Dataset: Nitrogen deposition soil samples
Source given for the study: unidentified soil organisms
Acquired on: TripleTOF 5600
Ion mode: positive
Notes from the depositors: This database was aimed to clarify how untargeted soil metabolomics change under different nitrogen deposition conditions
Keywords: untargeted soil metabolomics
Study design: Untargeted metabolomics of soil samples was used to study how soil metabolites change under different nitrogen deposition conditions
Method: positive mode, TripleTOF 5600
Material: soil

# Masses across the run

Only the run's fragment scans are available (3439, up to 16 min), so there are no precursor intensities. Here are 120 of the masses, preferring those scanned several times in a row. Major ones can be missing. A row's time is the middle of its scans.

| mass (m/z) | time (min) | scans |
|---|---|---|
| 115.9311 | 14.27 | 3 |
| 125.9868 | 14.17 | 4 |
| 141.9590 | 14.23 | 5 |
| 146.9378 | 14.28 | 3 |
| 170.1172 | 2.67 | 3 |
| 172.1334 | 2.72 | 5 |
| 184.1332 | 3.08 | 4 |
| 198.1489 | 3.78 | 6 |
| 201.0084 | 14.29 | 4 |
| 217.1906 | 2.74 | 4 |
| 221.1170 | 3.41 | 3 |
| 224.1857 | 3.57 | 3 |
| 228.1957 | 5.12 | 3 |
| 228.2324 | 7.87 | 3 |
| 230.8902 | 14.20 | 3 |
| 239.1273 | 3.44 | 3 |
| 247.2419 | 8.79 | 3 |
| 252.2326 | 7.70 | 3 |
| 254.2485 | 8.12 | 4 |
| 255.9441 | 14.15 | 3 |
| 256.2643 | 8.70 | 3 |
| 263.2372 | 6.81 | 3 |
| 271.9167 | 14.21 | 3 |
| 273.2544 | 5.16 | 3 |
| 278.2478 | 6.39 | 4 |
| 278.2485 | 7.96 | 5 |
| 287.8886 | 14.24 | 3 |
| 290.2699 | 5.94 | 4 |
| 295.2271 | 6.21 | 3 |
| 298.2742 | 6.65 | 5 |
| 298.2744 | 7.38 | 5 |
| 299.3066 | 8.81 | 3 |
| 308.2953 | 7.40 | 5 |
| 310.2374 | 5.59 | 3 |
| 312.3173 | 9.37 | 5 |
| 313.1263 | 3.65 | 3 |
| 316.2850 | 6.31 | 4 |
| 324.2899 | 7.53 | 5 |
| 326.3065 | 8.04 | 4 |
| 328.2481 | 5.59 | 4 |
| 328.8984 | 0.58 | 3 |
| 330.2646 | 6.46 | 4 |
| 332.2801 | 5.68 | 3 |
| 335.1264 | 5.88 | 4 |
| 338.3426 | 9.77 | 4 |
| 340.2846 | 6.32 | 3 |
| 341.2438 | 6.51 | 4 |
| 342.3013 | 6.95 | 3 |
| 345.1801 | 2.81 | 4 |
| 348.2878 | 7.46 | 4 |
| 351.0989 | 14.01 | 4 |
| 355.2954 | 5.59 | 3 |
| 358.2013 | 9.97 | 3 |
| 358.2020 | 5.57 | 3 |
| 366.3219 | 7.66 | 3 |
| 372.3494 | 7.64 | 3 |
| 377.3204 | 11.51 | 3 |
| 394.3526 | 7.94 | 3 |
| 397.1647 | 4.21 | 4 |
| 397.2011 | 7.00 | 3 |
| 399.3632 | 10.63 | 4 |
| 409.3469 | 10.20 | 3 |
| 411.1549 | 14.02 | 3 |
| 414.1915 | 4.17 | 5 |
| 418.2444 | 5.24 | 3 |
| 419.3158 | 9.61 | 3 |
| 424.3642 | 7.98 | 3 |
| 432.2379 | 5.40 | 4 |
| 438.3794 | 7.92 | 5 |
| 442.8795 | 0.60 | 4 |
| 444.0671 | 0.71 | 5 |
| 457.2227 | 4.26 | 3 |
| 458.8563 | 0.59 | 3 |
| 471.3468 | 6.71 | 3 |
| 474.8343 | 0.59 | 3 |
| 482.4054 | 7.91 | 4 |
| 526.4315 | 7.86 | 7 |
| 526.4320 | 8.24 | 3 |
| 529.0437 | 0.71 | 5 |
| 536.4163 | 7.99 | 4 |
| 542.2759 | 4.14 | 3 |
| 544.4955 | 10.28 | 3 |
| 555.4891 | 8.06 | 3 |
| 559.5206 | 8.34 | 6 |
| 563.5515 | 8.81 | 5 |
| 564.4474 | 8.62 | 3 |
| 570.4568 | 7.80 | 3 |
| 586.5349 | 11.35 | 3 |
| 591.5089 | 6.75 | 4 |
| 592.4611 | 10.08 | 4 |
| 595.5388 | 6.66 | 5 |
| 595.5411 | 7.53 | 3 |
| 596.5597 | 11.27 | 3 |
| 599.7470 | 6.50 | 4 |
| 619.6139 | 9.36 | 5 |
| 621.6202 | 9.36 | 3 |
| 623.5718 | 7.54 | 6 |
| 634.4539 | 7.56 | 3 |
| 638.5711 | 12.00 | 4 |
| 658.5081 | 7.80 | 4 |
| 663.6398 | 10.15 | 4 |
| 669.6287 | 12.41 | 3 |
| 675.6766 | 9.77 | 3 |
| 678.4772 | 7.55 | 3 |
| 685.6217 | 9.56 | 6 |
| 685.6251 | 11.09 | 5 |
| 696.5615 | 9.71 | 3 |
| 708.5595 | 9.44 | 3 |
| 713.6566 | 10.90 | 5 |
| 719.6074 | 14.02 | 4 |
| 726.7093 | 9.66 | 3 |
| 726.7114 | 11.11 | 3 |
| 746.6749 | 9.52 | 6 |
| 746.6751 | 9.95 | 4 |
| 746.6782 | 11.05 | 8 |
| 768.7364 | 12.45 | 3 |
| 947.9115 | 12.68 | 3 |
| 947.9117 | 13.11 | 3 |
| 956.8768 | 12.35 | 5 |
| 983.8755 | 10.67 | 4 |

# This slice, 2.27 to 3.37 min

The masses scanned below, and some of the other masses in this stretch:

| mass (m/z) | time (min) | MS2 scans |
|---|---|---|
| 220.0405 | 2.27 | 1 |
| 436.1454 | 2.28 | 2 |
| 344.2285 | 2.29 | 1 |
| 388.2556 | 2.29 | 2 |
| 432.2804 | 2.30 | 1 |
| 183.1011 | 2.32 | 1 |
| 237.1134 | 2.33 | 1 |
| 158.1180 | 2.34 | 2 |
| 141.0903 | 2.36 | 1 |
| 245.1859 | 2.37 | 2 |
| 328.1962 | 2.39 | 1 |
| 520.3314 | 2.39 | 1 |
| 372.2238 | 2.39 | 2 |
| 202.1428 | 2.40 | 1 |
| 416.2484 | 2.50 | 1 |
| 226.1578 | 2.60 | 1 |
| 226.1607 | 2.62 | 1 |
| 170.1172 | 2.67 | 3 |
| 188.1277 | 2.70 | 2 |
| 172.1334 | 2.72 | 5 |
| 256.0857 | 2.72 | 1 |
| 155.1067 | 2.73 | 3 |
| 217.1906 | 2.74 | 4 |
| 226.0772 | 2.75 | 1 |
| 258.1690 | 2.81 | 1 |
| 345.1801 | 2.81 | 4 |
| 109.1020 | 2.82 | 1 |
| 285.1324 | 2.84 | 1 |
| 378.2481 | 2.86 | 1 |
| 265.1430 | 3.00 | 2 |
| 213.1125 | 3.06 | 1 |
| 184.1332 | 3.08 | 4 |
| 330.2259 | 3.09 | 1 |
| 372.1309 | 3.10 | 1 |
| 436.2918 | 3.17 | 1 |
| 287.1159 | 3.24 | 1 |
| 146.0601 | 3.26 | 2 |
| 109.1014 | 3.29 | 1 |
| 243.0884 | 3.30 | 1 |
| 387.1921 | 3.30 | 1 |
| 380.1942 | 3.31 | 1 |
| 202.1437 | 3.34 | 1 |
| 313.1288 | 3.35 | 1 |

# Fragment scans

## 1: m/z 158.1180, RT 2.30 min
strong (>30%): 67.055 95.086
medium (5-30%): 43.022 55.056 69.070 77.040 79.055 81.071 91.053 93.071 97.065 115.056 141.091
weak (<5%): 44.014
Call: The ion is C8H16NO2+. Class: Oxanes.
Annotated peaks:
  141.091 = C8H13O2+ (NH3 lost)
  97.065 = C6H9O+ (C2H7NO lost)
  95.086 = C7H11+ (CH5NO2 lost)
  93.071 = C7H9+
  81.071 = C6H9+ (C2H7NO2 lost)
  79.055 = C6H7+
  77.040 = C6H5+
  69.070 = C5H9+ (C3H7NO2 lost)
  67.055 = C5H7+ (C3H9NO2 lost)
  55.056 = C4H7+
  44.014 = CH2NO+

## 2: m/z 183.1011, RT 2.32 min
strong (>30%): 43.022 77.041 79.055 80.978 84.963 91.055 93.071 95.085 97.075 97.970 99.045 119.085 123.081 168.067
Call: Tentative composition C10H15O3+.

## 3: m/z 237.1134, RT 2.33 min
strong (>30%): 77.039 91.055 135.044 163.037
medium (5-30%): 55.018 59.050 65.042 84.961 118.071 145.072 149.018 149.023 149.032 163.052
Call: Ion C13H17O4+, likely [M+H]+ of C13H16O4; structure open. Much of the strong signal is not assigned to this ion.

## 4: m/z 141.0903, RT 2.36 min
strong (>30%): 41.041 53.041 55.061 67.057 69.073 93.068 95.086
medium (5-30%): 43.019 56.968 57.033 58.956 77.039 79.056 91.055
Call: The ion is C8H13O2+. Much of the strong signal is not assigned to this ion.

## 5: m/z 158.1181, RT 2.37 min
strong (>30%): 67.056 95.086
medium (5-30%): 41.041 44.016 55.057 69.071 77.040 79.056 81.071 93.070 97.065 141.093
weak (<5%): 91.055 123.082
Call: The ion is C8H16NO2+.
Annotated peaks:
  97.065 = C6H9O+ (C2H7NO lost)
  95.086 = C7H11+ (CH5NO2 lost)
  93.070 = C7H9+
  91.055 = C7H7+
  81.071 = C6H9+ (C2H7NO2 lost)
  77.040 = C6H5+
  69.071 = C5H9+ (C3H7NO2 lost)
  67.056 = C5H7+ (C3H9NO2 lost)

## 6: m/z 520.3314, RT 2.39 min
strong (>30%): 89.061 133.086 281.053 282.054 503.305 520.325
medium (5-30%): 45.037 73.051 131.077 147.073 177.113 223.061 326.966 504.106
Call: Precursor loses NH3 to 503.305. Small ions: 89.061 C4H9O2+. Often a marker: 89.061 (polyethylene glycol unit); isomers are possible. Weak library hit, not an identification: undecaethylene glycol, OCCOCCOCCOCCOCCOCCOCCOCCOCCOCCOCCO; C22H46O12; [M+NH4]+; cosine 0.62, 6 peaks.

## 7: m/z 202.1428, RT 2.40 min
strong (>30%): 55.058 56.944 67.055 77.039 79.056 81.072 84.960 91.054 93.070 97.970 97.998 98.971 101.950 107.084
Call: Small ions: 67.055 C5H7+.

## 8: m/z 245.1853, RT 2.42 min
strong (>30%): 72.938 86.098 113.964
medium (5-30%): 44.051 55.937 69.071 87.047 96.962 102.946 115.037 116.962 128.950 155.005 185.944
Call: Ion C12H25N2O3+, likely [M+H]+ of C12H24N2O3; structure open. Much of the strong signal is not assigned to this ion.

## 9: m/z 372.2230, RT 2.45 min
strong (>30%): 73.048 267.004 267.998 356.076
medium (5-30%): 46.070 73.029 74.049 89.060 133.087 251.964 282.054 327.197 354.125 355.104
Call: Ion C15H34NO9+, likely [M+NH4]+ of C15H30O9; structure open. Much of the strong signal is not assigned to this ion.

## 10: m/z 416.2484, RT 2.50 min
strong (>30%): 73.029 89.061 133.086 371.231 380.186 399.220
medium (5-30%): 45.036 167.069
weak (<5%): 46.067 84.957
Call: Precursor loses NH3 to 399.220. Small ions: 89.061 C4H9O2+, 73.029 C3H5O2+. Often a marker: 89.061 (polyethylene glycol unit); isomers are possible.

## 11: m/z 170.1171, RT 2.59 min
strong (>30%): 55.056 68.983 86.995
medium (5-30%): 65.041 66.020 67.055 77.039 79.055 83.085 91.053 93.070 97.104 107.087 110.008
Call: The ion is C9H16NO2+. Much of the strong signal is not assigned to this ion.

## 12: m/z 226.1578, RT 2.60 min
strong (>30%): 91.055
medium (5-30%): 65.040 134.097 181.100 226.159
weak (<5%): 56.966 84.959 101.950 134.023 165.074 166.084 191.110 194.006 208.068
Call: The ion is C16H20N+.
Annotated peaks:
  226.159 = C16H20N+ (precursor)
  181.100 = C14H13+ (C2H7N lost)
  134.097 = C9H12N+ (C7H8 lost)
  91.055 = C7H7+
  65.040 = C5H5+

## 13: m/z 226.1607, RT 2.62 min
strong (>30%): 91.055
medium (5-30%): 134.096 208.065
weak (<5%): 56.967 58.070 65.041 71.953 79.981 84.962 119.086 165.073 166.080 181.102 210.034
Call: Formula candidates: C16H20N+ 0.64. The first would be C16H19N as [M+H]+. Assuming C16H20N+: peaks explained: 181.102 C14H13+, 134.096 C9H12N+, 91.055 C7H7+.

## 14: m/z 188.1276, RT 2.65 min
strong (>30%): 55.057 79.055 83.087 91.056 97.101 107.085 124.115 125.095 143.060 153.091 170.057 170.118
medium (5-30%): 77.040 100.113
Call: The ion is C9H18NO3+. This scan alone may not settle the call. Much of the strong signal is not assigned to this ion.

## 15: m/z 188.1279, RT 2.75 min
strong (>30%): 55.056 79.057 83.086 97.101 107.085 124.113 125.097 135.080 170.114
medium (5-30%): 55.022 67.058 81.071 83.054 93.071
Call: Ion C9H18NO3+, likely [M+H]+ of C9H17NO3; structure open.
Annotated peaks:
  135.080 = C9H11O+ (2 H2O + NH3 lost)
  125.097 = C8H13O+ (CH5NO2 lost)
  124.113 = C8H14N+ (CH2O2 + H2O lost)
  107.085 = C8H11+
  97.101 = C7H13+ (C2H5NO3 lost)
  93.071 = C7H9+
  83.086 = C6H11+
  81.071 = C6H9+

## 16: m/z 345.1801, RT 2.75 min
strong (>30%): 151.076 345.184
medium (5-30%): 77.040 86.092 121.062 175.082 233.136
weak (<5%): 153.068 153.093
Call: Ion C19H25N2O4+, likely [M+H]+ of C19H24N2O4; structure open.
Annotated peaks:
  345.184 = C19H25N2O4+ (precursor)
  153.093 = C9H13O2+
  151.076 = C9H11O2+
  121.062 = C3H9N2O3+
  77.040 = C6H5+

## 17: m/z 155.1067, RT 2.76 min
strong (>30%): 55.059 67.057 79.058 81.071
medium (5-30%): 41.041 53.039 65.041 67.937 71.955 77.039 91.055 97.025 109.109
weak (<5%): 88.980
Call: The ion is C9H15O2+. This scan alone may not settle the call. Much of the strong signal is not assigned to this ion.

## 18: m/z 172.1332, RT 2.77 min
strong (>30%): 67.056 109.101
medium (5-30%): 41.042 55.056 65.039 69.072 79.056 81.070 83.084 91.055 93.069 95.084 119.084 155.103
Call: The ion is C9H18NO2+.
Annotated peaks:
  109.101 = C8H13+ (CH5NO2 lost)
  95.084 = C7H11+ (C2H7NO2 lost)
  93.069 = C7H9+
  91.055 = C7H7+
  81.070 = C6H9+ (C3H9NO2 lost)
  79.056 = C6H7+
  67.056 = C5H7+
  65.039 = C5H5+

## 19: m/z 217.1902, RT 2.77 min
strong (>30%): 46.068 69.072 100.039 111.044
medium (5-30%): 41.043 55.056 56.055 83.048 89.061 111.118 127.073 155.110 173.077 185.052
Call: Small ions: 111.118 C8H15+, 89.061 C4H9O2+. Often a marker: 89.061 (polyethylene glycol unit); isomers are possible.

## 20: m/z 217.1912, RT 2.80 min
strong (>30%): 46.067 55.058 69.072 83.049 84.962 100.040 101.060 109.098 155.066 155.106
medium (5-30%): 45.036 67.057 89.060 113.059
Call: Small ions: 89.060 C4H9O2+. Often a marker: 89.060 (polyethylene glycol unit); isomers are possible.

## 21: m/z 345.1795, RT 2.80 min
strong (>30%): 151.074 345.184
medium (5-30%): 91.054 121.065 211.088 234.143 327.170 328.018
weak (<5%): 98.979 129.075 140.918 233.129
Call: Tentative composition C19H25N2O4+.
Annotated peaks:
  345.184 = C19H25N2O4+ (precursor)
  327.170 = C19H23N2O3+ (H2O lost)
  233.129 = C13H17N2O2+
  211.088 = C13H11N2O+
  121.065 = C8H9O+
  91.054 = C7H7+

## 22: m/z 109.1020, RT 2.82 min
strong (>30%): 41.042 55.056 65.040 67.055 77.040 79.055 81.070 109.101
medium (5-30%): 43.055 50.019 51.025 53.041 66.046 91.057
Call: Tentative composition C8H13+. Possibly formed in the source.
Annotated peaks:
  109.101 = C8H13+ (precursor)
  81.070 = C6H9+ (C2H4 lost)
  79.055 = C6H7+ (C2H6 lost)
  67.055 = C5H7+ (C3H6 lost)
  65.040 = C5H5+ (C3H8 lost)
  43.055 = C3H7+ (C5H6 lost)

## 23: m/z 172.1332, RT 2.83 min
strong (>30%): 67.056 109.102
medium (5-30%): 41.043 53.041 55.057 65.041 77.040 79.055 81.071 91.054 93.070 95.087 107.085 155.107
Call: The ion is C9H18NO2+. Much of the strong signal is not assigned to this ion.

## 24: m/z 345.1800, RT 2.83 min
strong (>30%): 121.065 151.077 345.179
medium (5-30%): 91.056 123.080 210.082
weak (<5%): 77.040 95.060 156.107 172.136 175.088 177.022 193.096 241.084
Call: Ion C19H25N2O4+, likely [M+H]+ of C19H24N2O4; structure open.
Annotated peaks:
  345.179 = C19H25N2O4+ (precursor)
  175.088 = C10H11N2O+
  151.077 = C9H11O2+
  123.080 = C8H11O+
  121.065 = C8H9O+
  95.060 = C5H7N2+
  77.040 = C6H5+

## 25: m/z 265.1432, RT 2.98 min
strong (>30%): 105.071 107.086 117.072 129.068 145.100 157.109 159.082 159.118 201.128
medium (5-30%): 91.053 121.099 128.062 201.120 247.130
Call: The ion is C15H21O4+.
Annotated peaks:
  201.128 = C14H17O+ (CH2O2 + H2O lost)
  159.118 = C12H15+
  159.082 = C11H11O+
  145.100 = C11H13+
  107.086 = C8H11+
  105.071 = C8H9+
  91.053 = C7H7+

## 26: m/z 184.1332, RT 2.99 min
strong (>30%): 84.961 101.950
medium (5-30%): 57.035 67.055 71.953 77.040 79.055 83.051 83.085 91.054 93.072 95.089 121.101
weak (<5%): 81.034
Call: The ion is C10H18NO2+. Much of the strong signal is not assigned to this ion.

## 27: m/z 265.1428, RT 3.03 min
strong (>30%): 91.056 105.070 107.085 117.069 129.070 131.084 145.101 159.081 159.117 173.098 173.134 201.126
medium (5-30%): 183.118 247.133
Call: Ion C15H21O4+, likely [M+H]+ of C15H20O4; structure open.
Annotated peaks:
  247.133 = C15H19O3+ (H2O lost)
  201.126 = C14H17O+ (CH2O2 + H2O lost)
  183.118 = C14H15+
  173.134 = C13H17+ (C2H4O4 lost)
  159.117 = C12H15+
  159.081 = C11H11O+
  145.101 = C11H13+
  131.084 = C10H11+
  129.070 = C10H9+
  117.069 = C9H9+
  107.085 = C8H11+
  105.070 = C8H9+

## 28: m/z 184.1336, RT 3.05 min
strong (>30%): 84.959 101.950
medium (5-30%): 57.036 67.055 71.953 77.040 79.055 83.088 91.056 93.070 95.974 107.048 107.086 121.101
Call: The ion is C10H18NO2+. Much of the strong signal is not assigned to this ion.

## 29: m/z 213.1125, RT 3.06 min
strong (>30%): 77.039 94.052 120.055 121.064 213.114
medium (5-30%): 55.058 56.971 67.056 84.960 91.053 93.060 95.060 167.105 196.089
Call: Tentatively Chrysoidine G, Nc1ccc(N=Nc2ccccc2)c(N)c1 (C12H12N4, [M+H]+).
Candidates for C12H12N4 [M+H]+, with the chance of each:
  Chrysoidine G, Nc1ccc(N=Nc2ccccc2)c(N)c1: 62%
  2-phenyldiazenylbenzene-1,3-diamine, Nc1cccc(N)c1N=Nc1ccccc1: 4%
  something else: 34%
Annotated peaks:
  213.114 = C12H13N4+ (precursor)
  196.089 = C12H10N3+ (NH3 lost)
  120.055 = C6H6N3+ (C6H7N lost)
  95.060 = C5H7N2+
  91.053 = C7H7+
  77.039 = C6H5+

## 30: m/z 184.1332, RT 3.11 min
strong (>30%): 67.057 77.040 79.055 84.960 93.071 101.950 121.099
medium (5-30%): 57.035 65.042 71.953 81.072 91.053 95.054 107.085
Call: The ion is C10H18NO2+. This scan alone may not settle the call. Much of the strong signal is not assigned to this ion.

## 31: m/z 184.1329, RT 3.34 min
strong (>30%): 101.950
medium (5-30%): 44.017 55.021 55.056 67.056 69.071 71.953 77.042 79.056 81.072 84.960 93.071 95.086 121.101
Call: The ion is C10H18NO2+. Much of the strong signal is not assigned to this ion.

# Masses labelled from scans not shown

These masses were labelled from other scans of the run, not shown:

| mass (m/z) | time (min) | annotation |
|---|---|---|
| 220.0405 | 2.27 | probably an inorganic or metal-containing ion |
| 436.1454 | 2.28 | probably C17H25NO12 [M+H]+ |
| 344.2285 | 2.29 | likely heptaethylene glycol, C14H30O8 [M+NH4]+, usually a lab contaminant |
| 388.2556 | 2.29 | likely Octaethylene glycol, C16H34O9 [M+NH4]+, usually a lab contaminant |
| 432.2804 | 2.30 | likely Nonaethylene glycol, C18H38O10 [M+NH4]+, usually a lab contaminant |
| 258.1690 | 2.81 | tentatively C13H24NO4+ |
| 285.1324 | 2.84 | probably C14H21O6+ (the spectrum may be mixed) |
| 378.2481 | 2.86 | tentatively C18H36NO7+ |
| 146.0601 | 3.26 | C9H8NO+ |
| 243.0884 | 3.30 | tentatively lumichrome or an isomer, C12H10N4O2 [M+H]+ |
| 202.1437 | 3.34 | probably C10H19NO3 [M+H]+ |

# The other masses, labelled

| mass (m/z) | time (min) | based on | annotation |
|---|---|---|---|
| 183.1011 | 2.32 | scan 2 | tentatively C10H15O3+ |
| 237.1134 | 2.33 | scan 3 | probably C13H16O4 [M+H]+ (the spectrum may be mixed) |
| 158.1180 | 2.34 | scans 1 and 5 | C8H16NO2+ |
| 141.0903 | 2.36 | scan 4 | probably C8H13O2+ (the spectrum may be mixed) |
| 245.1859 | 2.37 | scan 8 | probably C12H24N2O3 [M+H]+ (the spectrum may be mixed) |
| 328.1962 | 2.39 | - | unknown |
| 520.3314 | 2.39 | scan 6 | unknown |
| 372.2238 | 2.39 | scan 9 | probably C15H30O9 [M+NH4]+ (the spectrum may be mixed) |
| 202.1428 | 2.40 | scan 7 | unknown |
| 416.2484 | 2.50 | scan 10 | unknown |
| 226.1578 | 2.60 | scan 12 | C16H20N+ |
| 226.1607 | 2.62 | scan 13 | unknown |
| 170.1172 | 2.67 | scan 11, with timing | probably [M+H-H2O]+ of the molecule that gives 188.1277 (C9H17NO3) |
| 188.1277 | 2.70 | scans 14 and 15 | probably C9H17NO3 [M+H]+ |
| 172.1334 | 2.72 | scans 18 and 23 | C9H18NO2+ |
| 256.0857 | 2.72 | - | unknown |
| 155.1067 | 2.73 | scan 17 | probably C9H15O2+ (the spectrum may be mixed) |
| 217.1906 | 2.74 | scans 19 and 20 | unknown |
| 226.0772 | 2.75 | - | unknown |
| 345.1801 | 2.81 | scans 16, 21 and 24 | probably C19H24N2O4 [M+H]+ |
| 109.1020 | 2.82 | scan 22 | tentatively C8H13+ |
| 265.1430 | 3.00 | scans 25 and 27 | probably C15H20O4 [M+H]+ |
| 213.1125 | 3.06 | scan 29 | tentatively Chrysoidine G, C12H12N4 [M+H]+ |
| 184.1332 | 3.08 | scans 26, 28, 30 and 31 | probably C10H18NO2+ (the spectrum may be mixed) |
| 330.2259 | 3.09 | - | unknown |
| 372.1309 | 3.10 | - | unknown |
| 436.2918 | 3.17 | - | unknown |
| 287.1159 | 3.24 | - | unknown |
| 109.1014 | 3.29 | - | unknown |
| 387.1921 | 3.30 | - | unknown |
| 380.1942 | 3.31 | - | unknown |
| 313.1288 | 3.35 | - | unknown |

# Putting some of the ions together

- At 2.70 min, 2 masses probably come from one molecule, C9H17NO3: 188.1277 [M+H]+ and 170.1172 [M+H-H2O]+.